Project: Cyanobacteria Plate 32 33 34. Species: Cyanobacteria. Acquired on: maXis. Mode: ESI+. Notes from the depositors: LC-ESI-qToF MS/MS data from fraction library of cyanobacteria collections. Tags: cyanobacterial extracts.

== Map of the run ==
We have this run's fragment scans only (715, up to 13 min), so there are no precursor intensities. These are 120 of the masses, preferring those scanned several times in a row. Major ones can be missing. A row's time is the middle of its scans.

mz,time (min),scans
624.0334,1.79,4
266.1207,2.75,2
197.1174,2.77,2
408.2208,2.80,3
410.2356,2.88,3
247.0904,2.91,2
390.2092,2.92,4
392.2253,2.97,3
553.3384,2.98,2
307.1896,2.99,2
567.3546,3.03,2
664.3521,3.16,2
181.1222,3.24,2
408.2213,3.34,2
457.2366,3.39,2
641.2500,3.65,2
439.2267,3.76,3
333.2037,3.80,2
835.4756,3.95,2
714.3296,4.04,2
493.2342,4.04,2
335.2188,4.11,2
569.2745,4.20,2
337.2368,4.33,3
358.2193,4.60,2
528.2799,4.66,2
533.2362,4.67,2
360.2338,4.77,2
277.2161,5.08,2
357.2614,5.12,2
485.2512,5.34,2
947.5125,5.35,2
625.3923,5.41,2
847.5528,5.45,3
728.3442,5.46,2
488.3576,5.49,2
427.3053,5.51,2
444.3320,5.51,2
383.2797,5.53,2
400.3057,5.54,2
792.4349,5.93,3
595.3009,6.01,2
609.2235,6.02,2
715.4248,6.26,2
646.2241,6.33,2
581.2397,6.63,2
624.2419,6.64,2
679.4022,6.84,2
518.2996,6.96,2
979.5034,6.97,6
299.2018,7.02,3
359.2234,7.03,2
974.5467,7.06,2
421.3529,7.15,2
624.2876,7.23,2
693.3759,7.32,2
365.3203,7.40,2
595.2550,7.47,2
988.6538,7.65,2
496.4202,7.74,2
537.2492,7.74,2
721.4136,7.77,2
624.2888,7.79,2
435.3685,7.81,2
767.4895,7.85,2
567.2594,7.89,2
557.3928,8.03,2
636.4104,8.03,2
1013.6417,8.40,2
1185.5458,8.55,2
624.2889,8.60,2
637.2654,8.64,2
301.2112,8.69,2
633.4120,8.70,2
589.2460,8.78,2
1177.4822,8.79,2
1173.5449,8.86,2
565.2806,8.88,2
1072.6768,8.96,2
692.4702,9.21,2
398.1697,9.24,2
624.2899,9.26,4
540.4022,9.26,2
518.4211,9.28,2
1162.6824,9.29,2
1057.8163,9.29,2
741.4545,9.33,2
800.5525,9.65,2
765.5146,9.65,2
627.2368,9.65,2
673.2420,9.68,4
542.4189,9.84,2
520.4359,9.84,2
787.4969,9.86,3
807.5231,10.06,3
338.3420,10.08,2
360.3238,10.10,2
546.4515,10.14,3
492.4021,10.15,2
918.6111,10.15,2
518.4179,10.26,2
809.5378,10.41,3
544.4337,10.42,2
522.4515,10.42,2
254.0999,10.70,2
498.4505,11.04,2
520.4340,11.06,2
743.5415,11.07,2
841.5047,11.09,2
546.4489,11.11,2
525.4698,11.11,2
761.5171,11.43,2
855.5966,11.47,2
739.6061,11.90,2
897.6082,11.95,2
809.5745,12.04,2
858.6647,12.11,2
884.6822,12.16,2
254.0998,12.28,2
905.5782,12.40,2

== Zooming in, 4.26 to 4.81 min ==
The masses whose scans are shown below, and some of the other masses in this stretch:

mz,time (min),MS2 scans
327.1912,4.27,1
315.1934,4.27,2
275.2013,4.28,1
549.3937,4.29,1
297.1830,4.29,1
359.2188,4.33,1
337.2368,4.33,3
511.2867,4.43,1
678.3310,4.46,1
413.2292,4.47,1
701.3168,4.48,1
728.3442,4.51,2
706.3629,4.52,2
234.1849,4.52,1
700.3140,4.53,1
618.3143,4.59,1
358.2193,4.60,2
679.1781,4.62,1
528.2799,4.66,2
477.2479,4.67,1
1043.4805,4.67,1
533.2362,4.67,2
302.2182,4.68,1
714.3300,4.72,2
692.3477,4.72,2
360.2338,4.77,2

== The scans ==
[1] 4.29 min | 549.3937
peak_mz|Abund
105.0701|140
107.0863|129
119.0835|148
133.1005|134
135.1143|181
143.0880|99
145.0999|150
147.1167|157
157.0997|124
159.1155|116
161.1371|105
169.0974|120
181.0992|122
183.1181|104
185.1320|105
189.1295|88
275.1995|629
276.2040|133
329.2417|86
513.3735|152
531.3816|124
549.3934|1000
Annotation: Losses from the precursor: H2O to 531.3816, 2 H2O to 513.3735. Ion formula probably C36H53O4+.

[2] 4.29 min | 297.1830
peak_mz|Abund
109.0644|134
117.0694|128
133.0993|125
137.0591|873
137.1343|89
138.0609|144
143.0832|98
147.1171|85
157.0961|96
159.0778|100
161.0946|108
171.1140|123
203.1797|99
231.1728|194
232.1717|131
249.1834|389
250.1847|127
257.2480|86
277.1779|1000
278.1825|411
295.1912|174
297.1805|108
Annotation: Composition C18H26NaO2+; not identified further. Another ion of the same compound would help confirm this.

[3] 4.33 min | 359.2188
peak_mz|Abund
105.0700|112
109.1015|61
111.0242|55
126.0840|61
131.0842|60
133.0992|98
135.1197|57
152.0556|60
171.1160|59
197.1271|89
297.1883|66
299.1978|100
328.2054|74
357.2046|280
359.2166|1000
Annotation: Losses from the precursor: C2H4O2 to 299.1978. Ion formula probably C20H32NaO4+.

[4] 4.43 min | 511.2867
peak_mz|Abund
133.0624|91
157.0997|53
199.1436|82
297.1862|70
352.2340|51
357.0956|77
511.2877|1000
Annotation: Ion formula probably C25H44NaO9+. Another ion of the same compound would help confirm this.

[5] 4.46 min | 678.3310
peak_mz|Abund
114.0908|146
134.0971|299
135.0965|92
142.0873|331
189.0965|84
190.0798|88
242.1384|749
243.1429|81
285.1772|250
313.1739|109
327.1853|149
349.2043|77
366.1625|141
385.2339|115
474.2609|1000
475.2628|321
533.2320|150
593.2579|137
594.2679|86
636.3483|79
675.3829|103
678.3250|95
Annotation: Likely formula C36H47N5O6S ([M+H]+, ion C36H48N5O6S+).

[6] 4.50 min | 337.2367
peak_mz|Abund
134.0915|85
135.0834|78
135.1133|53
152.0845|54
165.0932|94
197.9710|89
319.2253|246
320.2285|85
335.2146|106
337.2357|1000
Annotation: Losses from the precursor: H2O to 319.2253. Ion formula probably C20H33O4+.

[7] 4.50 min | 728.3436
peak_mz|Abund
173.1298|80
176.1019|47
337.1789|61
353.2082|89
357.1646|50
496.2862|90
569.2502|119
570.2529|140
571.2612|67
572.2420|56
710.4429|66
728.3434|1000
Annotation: Ion formula probably C41H47N5NaO6+.

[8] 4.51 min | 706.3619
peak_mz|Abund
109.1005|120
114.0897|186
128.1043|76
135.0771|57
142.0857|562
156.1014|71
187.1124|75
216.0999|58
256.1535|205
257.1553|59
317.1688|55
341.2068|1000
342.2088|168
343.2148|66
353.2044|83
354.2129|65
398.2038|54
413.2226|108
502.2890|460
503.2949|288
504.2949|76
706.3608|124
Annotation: Ion formula probably C41H48N5O6+. Another ion of the same compound would help confirm this.

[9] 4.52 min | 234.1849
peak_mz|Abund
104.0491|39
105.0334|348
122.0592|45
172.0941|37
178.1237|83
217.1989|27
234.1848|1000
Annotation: Tentatively N,N-dibutylbenzamide, CCCCN(CCCC)C(=O)c1ccccc1 (C15H23NO, [M+H]+). Likely class: Benzene and substituted derivatives.
Chance of each structure for C15H23NO [M+H]+:
- 50% N,N-dibutylbenzamide, CCCCN(CCCC)C(=O)c1ccccc1
- 50% other

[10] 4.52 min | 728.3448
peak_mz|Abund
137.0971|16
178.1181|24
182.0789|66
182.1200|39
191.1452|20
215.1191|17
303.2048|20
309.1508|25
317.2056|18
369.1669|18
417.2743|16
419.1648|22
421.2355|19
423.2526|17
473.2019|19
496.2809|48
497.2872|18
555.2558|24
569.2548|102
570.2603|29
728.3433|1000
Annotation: Ion formula probably C41H47N5NaO6+. A better scan would help confirm this.

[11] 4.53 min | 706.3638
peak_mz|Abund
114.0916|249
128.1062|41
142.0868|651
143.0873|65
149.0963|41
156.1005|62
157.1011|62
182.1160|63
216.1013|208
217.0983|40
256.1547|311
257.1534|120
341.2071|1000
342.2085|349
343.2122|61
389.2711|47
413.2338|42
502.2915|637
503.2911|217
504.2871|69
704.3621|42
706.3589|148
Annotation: Ion formula probably C41H48N5O6+. Another ion of the same compound would help confirm this.

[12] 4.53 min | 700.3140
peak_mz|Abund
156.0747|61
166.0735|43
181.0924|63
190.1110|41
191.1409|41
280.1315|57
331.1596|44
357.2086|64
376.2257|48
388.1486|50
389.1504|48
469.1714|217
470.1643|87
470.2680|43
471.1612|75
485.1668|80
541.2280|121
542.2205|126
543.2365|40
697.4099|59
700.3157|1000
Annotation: Elutes with scan 5, and the two masses fit one molecule, C36H47N5O6S, as [M+H]+ there and [M+Na]+ here. That would make the ion C36H47N5NaO6S+.

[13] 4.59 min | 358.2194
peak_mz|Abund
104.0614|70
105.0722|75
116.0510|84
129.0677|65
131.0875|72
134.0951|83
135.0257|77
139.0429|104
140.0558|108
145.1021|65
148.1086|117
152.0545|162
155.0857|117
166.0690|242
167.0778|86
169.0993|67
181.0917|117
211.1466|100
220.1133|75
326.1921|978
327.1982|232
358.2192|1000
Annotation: Losses from the precursor: CH4O to 326.1921. Small ions: 155.0857 C12H11+, 145.1021 C11H13+.

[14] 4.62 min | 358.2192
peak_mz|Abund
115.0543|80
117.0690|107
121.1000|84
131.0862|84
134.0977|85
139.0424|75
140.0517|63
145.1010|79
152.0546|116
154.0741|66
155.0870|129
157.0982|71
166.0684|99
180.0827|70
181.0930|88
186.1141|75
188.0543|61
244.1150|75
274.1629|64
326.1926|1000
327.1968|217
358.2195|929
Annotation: Losses from the precursor: CH4O to 326.1926. Small ions: 145.1010 C11H13+, 131.0862 C10H11+, 115.0543 C9H7+.

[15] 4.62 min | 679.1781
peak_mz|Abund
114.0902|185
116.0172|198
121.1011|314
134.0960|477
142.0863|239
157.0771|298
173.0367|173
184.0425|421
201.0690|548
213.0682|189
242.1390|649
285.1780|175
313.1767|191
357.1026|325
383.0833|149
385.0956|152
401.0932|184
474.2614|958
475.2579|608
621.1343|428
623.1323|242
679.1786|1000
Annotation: Ion formula probably C28H41Cl2N4O7S2+.

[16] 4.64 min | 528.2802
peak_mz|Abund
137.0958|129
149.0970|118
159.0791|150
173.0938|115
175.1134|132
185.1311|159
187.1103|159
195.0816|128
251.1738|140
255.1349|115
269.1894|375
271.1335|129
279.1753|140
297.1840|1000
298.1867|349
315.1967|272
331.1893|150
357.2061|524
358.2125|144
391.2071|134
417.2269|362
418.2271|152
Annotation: Ion formula probably C26H42NO10+.

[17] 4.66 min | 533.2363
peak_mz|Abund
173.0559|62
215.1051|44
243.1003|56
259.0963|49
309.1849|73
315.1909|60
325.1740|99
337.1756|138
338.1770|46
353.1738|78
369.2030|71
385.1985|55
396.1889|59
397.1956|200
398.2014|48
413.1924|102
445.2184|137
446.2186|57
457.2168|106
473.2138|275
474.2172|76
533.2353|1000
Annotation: Losses from the precursor: C2H4O2 to 473.2138, C6H12O6 to 353.1738. Ion formula probably C26H38NaO10+.

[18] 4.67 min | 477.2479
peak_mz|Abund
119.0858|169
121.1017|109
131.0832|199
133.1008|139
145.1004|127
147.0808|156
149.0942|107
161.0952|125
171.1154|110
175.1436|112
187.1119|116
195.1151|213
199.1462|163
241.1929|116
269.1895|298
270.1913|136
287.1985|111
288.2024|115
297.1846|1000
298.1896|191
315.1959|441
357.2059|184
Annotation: Losses from the precursor: C6H10O5 to 315.1959, C6H12O6 to 297.1846. Ion formula probably C26H37O8+.

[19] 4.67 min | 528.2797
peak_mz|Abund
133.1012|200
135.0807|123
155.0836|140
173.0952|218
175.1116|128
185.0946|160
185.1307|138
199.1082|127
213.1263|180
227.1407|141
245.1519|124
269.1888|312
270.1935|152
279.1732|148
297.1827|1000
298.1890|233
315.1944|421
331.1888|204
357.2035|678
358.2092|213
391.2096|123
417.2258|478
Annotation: Likely formula C26H38O10 ([M+NH4]+, ion C26H42NO10+).

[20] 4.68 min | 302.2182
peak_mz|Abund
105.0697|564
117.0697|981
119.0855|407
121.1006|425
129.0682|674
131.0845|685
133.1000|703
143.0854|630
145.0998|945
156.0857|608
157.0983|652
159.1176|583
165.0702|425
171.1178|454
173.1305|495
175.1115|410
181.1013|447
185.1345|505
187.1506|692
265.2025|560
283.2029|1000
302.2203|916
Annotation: Small ions: 121.1006 C9H13+, 119.0855 C9H11+, 105.0697 C8H9+.

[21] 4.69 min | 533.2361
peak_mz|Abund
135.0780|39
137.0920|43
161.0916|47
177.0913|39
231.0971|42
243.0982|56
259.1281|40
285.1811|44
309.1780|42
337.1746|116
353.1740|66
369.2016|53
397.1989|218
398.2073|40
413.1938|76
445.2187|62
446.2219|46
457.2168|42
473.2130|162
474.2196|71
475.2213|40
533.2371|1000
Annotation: Comes out with scan 19, and together they fit one molecule, C26H38O10, as [M+NH4]+ there and [M+Na]+ here. The ion is then C26H38NaO10+.

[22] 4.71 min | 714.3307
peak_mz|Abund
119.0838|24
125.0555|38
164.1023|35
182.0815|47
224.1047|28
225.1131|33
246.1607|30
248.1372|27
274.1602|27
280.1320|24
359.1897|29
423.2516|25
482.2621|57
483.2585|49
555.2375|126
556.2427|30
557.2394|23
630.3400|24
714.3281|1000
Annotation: Likely formula C37H49N5O6S ([M+Na]+, ion C37H49N5NaO6S+). A better scan would help confirm this.

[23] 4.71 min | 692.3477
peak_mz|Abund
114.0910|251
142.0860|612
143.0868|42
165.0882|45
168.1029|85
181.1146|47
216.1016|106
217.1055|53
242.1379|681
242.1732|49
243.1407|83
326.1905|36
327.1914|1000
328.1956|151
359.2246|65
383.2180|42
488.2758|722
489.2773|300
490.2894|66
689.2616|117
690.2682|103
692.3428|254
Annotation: Appears at about the same time as scan 22, and the two masses fit one molecule, C37H49N5O6S, as [M+Na]+ there and [M+H]+ here. That would make the ion C37H50N5O6S+.

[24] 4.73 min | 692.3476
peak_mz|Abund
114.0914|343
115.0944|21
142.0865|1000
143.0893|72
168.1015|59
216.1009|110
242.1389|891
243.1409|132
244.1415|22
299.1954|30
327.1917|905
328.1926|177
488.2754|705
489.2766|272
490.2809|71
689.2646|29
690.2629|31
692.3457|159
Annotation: Elutes with scan 22, and the two masses fit one molecule, C37H49N5O6S, as [M+Na]+ there and [M+H]+ here. The ion is then C37H50N5O6S+.

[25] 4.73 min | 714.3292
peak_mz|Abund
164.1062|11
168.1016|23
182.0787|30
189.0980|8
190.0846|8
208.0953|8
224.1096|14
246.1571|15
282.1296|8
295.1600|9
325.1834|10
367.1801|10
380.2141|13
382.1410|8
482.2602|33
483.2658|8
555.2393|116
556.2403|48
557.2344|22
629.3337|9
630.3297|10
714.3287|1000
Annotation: Likely formula C37H49N5O6S ([M+Na]+, ion C37H49N5NaO6S+).

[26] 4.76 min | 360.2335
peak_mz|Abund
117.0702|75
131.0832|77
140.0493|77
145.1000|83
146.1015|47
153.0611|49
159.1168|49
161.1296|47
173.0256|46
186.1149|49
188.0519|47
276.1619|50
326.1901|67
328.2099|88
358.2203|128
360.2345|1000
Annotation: Ion formula probably C22H34NOS+. A better scan would help confirm this.

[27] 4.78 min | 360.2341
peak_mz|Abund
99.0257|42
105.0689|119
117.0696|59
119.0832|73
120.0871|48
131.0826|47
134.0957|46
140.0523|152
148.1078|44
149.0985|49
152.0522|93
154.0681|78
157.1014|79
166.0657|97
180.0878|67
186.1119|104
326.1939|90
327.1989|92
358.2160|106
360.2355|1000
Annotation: Likely formula C22H33NOS ([M+H]+, ion C22H34NOS+).
Chance of each structure for C22H33NOS [M+H]+:
- 46% Curacin D, C=CCC(CCC=CC=CCCC=CC1CSC(C2CC2C)=N1)OC
- 5% C=CCC(O)CCC(C)=CC=CCCC=CC1CSC(C2CC2C)=N1
- 4% C=CCC(CCC(C)=CC=CCCC=CC1CSC(C2CC2)=N1)OC
- 45% other

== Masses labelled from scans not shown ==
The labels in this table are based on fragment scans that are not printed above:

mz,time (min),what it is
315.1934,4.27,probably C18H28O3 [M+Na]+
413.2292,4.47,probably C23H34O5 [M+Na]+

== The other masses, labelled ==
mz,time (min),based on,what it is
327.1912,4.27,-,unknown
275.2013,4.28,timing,probably [M+H-H2O]+ of the molecule that gives 315.1934 (C18H28O3)
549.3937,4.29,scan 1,tentatively C36H53O4+
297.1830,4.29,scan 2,probably C18H26NaO2+
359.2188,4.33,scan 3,tentatively C20H32NaO4+
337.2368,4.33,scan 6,tentatively C20H33O4+
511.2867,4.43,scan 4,tentatively C25H44NaO9+
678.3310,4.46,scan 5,probably C36H47N5O6S [M+H]+
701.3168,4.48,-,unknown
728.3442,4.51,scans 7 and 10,tentatively C41H47N5NaO6+
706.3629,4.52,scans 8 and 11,tentatively C41H48N5O6+
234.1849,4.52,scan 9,"tentatively N,N-dibutylbenzamide, C15H23NO [M+H]+, usually a lab contaminant"
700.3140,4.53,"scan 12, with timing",probably [M+Na]+ of the molecule that gives 678.3310 (C36H47N5O6S)
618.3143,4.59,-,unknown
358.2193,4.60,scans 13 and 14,unknown
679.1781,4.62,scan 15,tentatively C28H41Cl2N4O7S2+
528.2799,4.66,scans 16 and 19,probably C26H38O10 [M+NH4]+
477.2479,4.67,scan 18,tentatively C26H37O8+
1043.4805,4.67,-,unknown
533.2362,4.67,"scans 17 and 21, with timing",probably [M+Na]+ of the molecule that gives 528.2799 (C26H38O10)
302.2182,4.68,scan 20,unknown
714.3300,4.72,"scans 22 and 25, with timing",probably [M+Na]+ of the molecule that gives 692.3477 (C37H49N5O6S)
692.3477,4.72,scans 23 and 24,probably C37H49N5O6S [M+H]+
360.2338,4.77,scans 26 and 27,probably C22H33NOS [M+H]+

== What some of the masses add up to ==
- At 4.27 min, 2 masses probably come from one molecule, C18H28O3: 315.1934 [M+Na]+ and 275.2013 [M+H-H2O]+.
- At 4.46 min, 2 masses probably come from one molecule, C36H47N5O6S: 678.3310 [M+H]+ and 700.3140 [M+Na]+.
- At 4.66 min, 2 masses probably come from one molecule, C26H38O10: 528.2799 [M+NH4]+ and 533.2362 [M+Na]+.
- At 4.72 min, 2 masses probably come from one molecule, C37H49N5O6S: 692.3477 [M+H]+ and 714.3300 [M+Na]+.